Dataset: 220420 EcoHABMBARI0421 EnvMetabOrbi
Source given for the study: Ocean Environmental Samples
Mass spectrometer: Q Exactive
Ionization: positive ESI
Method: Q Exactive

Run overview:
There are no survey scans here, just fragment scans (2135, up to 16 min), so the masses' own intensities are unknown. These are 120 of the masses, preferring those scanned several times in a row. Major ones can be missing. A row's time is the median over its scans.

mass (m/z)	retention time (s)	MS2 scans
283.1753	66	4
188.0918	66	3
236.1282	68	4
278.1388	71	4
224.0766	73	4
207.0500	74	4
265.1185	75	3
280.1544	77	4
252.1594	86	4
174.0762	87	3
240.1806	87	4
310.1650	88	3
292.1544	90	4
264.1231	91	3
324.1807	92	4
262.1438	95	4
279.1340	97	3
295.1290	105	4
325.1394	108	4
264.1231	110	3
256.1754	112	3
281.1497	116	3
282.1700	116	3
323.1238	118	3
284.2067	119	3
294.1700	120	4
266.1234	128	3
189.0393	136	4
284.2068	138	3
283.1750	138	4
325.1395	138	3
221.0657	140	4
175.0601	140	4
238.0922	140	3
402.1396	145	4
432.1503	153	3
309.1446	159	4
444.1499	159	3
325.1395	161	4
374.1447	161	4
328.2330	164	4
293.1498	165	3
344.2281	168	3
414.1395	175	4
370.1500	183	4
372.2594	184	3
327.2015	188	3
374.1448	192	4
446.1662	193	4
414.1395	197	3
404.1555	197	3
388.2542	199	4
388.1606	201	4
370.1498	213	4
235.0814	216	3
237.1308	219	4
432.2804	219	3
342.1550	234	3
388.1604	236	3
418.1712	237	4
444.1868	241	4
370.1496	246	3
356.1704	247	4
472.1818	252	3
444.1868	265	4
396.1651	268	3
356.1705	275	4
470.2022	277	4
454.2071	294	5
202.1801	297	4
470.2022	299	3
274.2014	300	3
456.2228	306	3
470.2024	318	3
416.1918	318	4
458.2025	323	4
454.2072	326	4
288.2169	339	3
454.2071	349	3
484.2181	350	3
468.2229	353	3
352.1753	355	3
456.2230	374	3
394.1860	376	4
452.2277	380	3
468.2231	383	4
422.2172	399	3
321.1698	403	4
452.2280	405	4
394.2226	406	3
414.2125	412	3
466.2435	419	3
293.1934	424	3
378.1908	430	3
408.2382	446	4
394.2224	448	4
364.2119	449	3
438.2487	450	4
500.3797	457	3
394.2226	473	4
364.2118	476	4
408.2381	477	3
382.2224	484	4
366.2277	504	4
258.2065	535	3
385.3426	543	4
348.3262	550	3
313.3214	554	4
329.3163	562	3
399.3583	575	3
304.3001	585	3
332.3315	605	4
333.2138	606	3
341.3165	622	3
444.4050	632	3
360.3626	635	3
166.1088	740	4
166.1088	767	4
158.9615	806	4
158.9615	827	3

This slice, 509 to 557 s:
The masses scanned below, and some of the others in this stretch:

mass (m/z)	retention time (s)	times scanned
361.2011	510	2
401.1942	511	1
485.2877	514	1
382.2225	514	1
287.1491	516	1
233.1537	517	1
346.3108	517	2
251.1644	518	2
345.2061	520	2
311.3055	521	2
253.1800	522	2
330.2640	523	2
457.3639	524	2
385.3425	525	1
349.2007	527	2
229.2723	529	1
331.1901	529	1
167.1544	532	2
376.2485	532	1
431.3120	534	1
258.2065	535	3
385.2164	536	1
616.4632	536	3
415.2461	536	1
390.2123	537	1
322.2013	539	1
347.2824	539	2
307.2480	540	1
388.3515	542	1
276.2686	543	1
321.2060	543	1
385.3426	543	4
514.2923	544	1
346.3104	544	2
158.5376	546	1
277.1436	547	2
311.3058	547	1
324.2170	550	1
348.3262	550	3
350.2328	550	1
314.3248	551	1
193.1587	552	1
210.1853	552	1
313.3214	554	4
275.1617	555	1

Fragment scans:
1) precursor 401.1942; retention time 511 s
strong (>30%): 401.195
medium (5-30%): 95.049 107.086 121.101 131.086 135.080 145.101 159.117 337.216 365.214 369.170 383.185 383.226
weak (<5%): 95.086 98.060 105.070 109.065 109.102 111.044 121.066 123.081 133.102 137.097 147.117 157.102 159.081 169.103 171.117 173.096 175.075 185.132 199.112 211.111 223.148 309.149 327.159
Best ion formula, uncertain: C21H30NaO6+. Estimated probability 0.66.
Peak assignments:
- 95.049: C6H7O+
- 95.086: C7H11+
- 105.070: C8H9+
- 107.086: C8H11+
- 109.065: C7H9O+
- 109.102: C8H13+
- 111.044: C6H7O2+
- 121.066: C8H9O+
- 121.101: C9H13+
- 123.081: C8H11O+
- 131.086: C10H11+
- 133.102: C10H13+
- 135.080: C9H11O+
- 137.097: C9H13O+
- 145.101: C11H13+
- 147.117: C11H15+
- 157.102: C12H13+
- 159.081: C11H11O+
- 159.117: C12H15+
- 171.117: C13H15+
- 173.096: C12H13O+
- 175.075: C11H11O2+
- 185.132: C14H17+
- 199.112: C14H15O+
- 211.111: C15H15O+
- 223.148: C17H19+
- 309.149: C20H21O3+
- 327.159: C20H23O4+
- 401.195: C21H30NaO6+ precursor

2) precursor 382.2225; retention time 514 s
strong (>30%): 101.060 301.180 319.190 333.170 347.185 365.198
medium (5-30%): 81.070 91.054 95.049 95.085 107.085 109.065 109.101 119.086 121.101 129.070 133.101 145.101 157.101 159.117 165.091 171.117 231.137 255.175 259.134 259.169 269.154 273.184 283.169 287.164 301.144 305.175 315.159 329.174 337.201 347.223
C20H32NO6+; most likely C20H28O6 as [M+NH4]+. No structure assigned. A better scan would help confirm this. Estimated probability 0.93.
Peak assignments:
- 81.070: C6H9+
- 91.054: C7H7+
- 95.049: C6H7O+
- 95.085: C7H11+
- 101.060: C5H9O2+
- 107.085: C8H11+
- 109.065: C7H9O+
- 109.101: C8H13+
- 119.086: C9H11+
- 121.101: C9H13+
- 129.070: C10H9+
- 133.101: C10H13+
- 145.101: C11H13+
- 157.101: C12H13+
- 159.117: C12H15+
- 165.091: C10H13O2+
- 171.117: C13H15+
- 255.175: C18H23O+
- 259.169: C17H23O2+
- 269.154: C18H21O2+
- 273.184: C18H25O2+
- 283.169: C19H23O2+
- 287.164: C18H23O3+
- 301.144: C18H21O4+
- 301.180: C19H25O3+
- 305.175: C18H25O4+ (C2H7NO2 lost)
- 315.159: C19H23O4+
- 319.190: C19H27O4+ (CH5NO2 lost)
- 329.174: C20H25O4+ (2 H2O + NH3 lost)
- 333.170: C19H25O5+
- 337.201: C19H29O5+ (CH3NO lost)
- 347.185: C20H27O5+ (H2O + NH3 lost)

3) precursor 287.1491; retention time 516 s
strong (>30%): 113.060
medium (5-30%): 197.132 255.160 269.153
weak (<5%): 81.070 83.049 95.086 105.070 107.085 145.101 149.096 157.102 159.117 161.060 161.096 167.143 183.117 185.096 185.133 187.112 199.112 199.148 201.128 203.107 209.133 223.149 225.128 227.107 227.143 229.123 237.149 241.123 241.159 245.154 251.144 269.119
[M+H]+ of C14H22O6; best candidate, uncertain: C=C(C)C(=O)OCCOCCOCCOC(=O)C(=C)C. Estimated probability 0.51.
Peak assignments:
- 113.060: C6H9O2+
Candidates for C14H22O6 [M+H]+, with the chance of each:
- C=C(C)C(=O)OCCOCCOCCOC(=O)C(=C)C (0.51)
- other (0.49)

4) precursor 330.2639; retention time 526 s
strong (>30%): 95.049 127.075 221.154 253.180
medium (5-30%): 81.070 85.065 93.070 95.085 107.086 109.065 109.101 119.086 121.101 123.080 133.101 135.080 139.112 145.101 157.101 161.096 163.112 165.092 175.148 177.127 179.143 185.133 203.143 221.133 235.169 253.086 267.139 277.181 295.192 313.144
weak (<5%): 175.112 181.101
C18H36NO4+; most likely C18H32O4 as [M+NH4]+. No structure assigned. Estimated probability 0.87.
Peak assignments:
- 81.070: C6H9+
- 85.065: C5H9O+
- 93.070: C7H9+
- 95.049: C6H7O+
- 95.085: C7H11+
- 107.086: C8H11+
- 109.065: C7H9O+
- 109.101: C8H13+
- 119.086: C9H11+
- 121.101: C9H13+
- 123.080: C8H11O+
- 127.075: C7H11O2+
- 133.101: C10H13+
- 135.080: C9H11O+
- 139.112: C9H15O+
- 145.101: C11H13+
- 157.101: C12H13+
- 161.096: C11H13O+
- 163.112: C11H15O+
- 165.092: C10H13O2+
- 175.112: C12H15O+
- 175.148: C13H19+
- 177.127: C12H17O+
- 179.143: C12H19O+
- 235.169: C15H23O2+
- 253.180: C15H25O3+

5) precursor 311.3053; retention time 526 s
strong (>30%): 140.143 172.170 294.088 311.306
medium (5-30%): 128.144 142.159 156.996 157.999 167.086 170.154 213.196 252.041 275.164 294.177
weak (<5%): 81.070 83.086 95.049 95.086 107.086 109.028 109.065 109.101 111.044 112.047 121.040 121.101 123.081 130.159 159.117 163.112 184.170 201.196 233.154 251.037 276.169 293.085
The ion is C19H39N2O+. A better scan would help confirm this.

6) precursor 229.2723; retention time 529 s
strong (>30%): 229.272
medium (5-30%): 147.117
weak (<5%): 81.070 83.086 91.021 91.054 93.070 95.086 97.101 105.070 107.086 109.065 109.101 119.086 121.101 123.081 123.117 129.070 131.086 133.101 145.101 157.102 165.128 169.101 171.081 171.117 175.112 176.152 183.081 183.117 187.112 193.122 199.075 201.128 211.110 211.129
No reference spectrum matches. Formula: undetermined.

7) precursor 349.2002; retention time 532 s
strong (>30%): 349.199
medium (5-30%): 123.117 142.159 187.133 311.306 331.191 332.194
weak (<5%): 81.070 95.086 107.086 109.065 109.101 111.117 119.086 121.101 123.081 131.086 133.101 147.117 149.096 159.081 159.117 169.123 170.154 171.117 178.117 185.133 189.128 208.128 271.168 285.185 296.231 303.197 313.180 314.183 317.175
C20H29O5+; most likely C20H28O5 as [M+H]+. No structure assigned. A better scan would help confirm this. Estimated probability 0.75.
Peak assignments:
- 81.070: C6H9+
- 95.086: C7H11+
- 107.086: C8H11+
- 109.065: C7H9O+
- 109.101: C8H13+
- 111.117: C8H15+
- 119.086: C9H11+
- 121.101: C9H13+
- 123.081: C8H11O+
- 123.117: C9H15+
- 131.086: C10H11+
- 133.101: C10H13+
- 147.117: C11H15+
- 149.096: C10H13O+
- 159.081: C11H11O+
- 159.117: C12H15+
- 169.123: C10H17O2+
- 171.117: C13H15+
- 185.133: C14H17+
- 187.133: C10H19O3+
- 189.128: C13H17O+
- 285.185: C19H25O2+ (CH2O2 + H2O lost)
- 303.197: C19H27O3+ (CH2O2 lost)
- 313.180: C20H25O3+ (2 H2O lost)
- 317.175: C19H25O4+ (CH4O lost)
- 331.191: C20H27O4+ (H2O lost)
- 349.199: C20H29O5+ precursor

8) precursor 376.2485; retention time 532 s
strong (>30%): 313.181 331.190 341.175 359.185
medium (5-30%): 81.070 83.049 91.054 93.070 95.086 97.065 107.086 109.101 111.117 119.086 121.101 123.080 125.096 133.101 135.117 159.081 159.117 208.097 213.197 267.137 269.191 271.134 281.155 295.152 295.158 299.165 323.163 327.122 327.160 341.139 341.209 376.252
Best ion formula, uncertain: C22H34NO4+. Estimated probability 0.85.
Peak assignments:
- 81.070: C6H9+
- 83.049: C5H7O+
- 91.054: C7H7+
- 93.070: C7H9+
- 95.086: C7H11+
- 97.065: C6H9O+
- 107.086: C8H11+
- 109.101: C8H13+
- 111.117: C8H15+
- 119.086: C9H11+
- 121.101: C9H13+
- 123.080: C8H11O+
- 125.096: C8H13O+
- 133.101: C10H13+
- 135.117: C10H15+
- 159.081: C11H11O+
- 159.117: C12H15+
- 208.097: C11H14NO3+
- 269.191: C19H25O+
- 299.165: C19H23O3+
- 313.181: C20H25O3+
- 331.190: C20H27O4+ (C2H7N lost)
- 376.252: C22H34NO4+ precursor

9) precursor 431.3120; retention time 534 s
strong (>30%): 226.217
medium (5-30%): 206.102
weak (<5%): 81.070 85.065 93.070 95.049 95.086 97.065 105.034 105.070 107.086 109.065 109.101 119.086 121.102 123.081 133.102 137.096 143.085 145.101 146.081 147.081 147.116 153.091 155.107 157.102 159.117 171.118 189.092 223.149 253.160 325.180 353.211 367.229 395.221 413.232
C22H43N2O6+; most likely C22H42N2O6 as [M+H]+. No structure assigned. Estimated probability 0.73.
Peak assignments:
- 133.102: C10H13+
- 146.081: C6H12NO3+
- 206.102: C8H16NO5+
- 226.217: C14H28NO+
Candidates for C22H42N2O6 [M+H]+, with the chance of each:
- CCCCCCCCCCCC(=O)NCCN(CCOCCC(=O)O)CCC(=O)O (0.50)
- other (0.50)

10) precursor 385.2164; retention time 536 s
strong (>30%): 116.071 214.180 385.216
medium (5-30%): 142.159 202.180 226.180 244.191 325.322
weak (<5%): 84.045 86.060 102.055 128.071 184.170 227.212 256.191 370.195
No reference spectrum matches. Tentative formulas, best first: C19H33N2O4S+, score 0.21. Small ions: 142.159 C9H20N+, 116.071 C5H10NO2+.

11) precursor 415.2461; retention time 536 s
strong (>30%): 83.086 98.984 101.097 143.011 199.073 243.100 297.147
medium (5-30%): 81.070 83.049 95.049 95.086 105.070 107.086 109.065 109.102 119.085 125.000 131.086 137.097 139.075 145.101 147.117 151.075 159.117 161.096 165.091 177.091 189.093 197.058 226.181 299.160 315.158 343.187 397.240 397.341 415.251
[M+H]+ of C18H39O8P; best candidate, uncertain: bis(2-butoxyethyl) 2-(3-hydroxybutoxy)ethyl phosphate, CCCCOCCOP(=O)(OCCOCCCC)OCCOCCC(C)O. Estimated probability 0.56.
Peak assignments:
- 81.070: C6H9+
- 83.049: C5H7O+
- 83.086: C6H11+
- 95.049: C6H7O+
- 95.086: C7H11+
- 98.984: H4O4P+
- 101.097: C6H13O+
- 105.070: C8H9+
- 107.086: C8H11+
- 109.065: C7H9O+
- 109.102: C8H13+
- 119.085: C9H11+
- 125.000: C2H6O4P+
- 131.086: C10H11+
- 137.097: C9H13O+
- 139.075: C8H11O2+
- 143.011: C2H8O5P+
- 145.101: C11H13+
- 147.117: C11H15+
- 151.075: C9H11O2+
- 159.117: C12H15+
- 161.096: C11H13O+
- 165.091: C10H13O2+
- 177.091: C11H13O2+
- 197.058: C6H14O5P+
- 199.073: C6H16O5P+
- 243.100: C8H20O6P+
- 297.147: C12H26O6P+
- 315.158: C12H28O7P+
- 343.187: C14H32O7P+ (C4H8O lost)
- 415.251: C18H40O8P+ precursor
Candidates for C18H39O8P [M+H]+, with the chance of each:
- bis(2-butoxyethyl) 2-(3-hydroxybutoxy)ethyl phosphate, CCCCOCCOP(=O)(OCCOCCCC)OCCOCCC(C)O (0.56)
- bis(2-butoxyethyl) 2-(4-hydroxybutoxy)ethyl phosphate, CCCCOCCOP(=O)(OCCOCCCC)OCCOCCCCO (0.10)
- bis(2-butoxyethyl) 2-(1-hydroxybutoxy)ethyl phosphate, CCCCOCCOP(=O)(OCCOCCCC)OCCOC(O)CCC (0.05)
- bis(2-butoxyethyl) 2-(2-hydroxybutoxy)ethyl phosphate, CCCCOCCOP(=O)(OCCOCCCC)OCCOCC(O)CC (in silico) (0.04)
- other (0.25)

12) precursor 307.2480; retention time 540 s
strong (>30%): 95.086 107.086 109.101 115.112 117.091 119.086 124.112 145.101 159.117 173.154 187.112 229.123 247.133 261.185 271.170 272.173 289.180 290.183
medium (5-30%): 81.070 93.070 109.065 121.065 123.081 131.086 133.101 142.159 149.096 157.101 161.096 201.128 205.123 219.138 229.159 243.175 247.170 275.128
C16H35O5+; most likely C16H34O5 as [M+H]+. No structure assigned.

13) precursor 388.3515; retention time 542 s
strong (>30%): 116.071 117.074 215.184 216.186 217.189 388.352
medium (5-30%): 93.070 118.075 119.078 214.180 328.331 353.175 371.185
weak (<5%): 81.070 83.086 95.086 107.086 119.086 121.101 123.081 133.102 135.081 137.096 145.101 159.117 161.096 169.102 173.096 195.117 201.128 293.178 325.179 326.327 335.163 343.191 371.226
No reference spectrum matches. Formula: undetermined. Neutral losses: C2H4O2 to 328.331. Small ions: 159.117 C12H15+, 133.102 C10H13+, 116.071 C5H10NO2+, 95.086 C7H11+, 93.070 C7H9+, 81.070 C6H9+.

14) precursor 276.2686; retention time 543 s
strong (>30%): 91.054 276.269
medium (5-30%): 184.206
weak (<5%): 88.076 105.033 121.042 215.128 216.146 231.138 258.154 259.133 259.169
Tentatively Benzyl-dimethyl-decylammonium, CCCCCCCCCC[N+](C)(C)Cc1ccccc1 or a related isomer (C19H34N, [M]+). Estimated probability 0.62. Class: Benzene and substituted derivatives.
Peak assignments:
- 91.054: C7H7+
- 184.206: C12H26N+ (C7H8 lost)
- 276.269: C19H34N+ precursor
Candidates, with the chance of each:
- Benzyl-dimethyl-decylammonium, CCCCCCCCCC[N+](C)(C)Cc1ccccc1 as [M]+ (0.45)
- N-benzyldodecan-1-amine, CCCCCCCCCCCCNCc1ccccc1 as [M+H]+ (0.03)
- other (0.52)

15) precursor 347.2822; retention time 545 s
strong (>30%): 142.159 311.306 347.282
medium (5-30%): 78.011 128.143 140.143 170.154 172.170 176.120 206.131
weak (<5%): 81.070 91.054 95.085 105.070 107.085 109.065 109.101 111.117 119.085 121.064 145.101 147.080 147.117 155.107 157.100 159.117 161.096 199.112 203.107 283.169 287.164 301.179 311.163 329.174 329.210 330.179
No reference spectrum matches. Formula: undetermined. Neutral losses: HCl to 311.306. Small ions: 172.170 C10H22NO+, 170.154 C10H20NO+, 145.101 C11H13+, 142.159 C9H20N+, 140.143 C9H18N+, 128.143 C8H18N+, 119.085 C9H11+, 109.101 C8H13+, 109.065 C7H9O+, 107.085 C8H11+, 95.085 C7H11+, 91.054 C7H7+, 81.070 C6H9+.

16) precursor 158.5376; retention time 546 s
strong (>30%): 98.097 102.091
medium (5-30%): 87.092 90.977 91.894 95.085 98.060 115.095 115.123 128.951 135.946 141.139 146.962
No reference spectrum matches. Formula: undetermined.

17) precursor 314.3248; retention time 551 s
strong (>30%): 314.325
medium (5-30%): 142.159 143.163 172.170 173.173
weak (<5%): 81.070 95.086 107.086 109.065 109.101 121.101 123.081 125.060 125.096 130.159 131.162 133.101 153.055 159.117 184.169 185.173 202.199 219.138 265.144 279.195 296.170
C19H41N2O+; most likely C19H40N2O as [M+H]+. No structure assigned. Estimated probability 0.92. Class: Carboxylic acids and derivatives. What was isolated is the M+1 isotope of that ion.

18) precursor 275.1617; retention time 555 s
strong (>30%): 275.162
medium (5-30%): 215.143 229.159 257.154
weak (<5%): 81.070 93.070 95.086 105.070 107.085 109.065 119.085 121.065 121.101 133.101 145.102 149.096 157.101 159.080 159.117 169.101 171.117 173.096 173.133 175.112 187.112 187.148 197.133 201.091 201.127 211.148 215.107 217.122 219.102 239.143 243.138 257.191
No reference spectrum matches. Formula: undetermined. Small ions: 149.096 C10H13O+, 133.101 C10H13+, 121.101 C9H13+, 121.065 C8H9O+, 119.085 C9H11+, 109.065 C7H9O+, 107.085 C8H11+, 105.070 C8H9+, 95.086 C7H11+, 93.070 C7H9+, 81.070 C6H9+.

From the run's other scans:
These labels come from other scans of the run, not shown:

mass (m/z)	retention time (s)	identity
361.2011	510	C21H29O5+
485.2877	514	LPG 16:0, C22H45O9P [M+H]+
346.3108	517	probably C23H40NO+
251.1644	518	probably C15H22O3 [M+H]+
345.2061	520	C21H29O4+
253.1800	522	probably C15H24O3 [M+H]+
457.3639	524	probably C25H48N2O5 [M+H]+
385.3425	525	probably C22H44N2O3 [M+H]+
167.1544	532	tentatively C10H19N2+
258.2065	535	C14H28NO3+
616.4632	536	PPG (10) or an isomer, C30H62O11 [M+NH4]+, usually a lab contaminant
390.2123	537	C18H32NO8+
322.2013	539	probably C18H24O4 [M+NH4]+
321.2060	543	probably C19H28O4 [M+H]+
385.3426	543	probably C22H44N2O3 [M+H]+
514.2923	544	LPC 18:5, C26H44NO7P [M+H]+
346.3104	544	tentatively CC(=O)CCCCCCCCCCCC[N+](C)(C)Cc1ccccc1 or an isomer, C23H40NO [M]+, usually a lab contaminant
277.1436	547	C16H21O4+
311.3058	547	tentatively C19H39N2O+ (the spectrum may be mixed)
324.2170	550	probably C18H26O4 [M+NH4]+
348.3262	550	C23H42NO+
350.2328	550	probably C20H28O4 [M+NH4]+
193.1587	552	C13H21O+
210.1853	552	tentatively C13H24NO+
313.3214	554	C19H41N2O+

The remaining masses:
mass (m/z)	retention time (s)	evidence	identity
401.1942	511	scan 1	tentatively C21H30NaO6+
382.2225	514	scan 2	probably C20H28O6 [M+NH4]+
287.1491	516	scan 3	tentatively C=C(C)C(=O)OCCOCCOCCOC(=O)C(=C)C, C14H22O6 [M+H]+, usually a lab contaminant
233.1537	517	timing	probably [M+H-H2O]+ of the molecule that gives 251.1644 (C15H22O3)
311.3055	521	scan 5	probably C19H39N2O+
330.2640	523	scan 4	probably C18H32O4 [M+NH4]+
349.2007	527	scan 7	probably C20H28O5 [M+H]+
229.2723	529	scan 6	unknown
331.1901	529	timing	probably [M+H-H2O]+ of the molecule that gives 349.2007 (C20H28O5)
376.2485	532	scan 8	tentatively C22H34NO4+
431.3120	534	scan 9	probably C22H42N2O6 [M+H]+
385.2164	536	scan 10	unknown
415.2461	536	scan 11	tentatively bis(2-butoxyethyl) 2-(3-hydroxybutoxy)ethyl phosphate, C18H39O8P [M+H]+, usually a lab contaminant
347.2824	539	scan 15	unknown
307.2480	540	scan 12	probably C16H34O5 [M+H]+
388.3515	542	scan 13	unknown
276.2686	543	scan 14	tentatively Benzyl-dimethyl-decylammonium or an isomer, C19H34N [M]+, usually a lab contaminant
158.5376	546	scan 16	unknown
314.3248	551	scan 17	perhaps an isotope peak of C19H41N2O+
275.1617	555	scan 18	unknown

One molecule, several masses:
- At 518 s, 2 masses probably come from one molecule, C15H22O3: 251.1644 [M+H]+ and 233.1537 [M+H-H2O]+.
- At 527 s, 2 masses probably come from one molecule, C20H28O5: 349.2007 [M+H]+ and 331.1901 [M+H-H2O]+.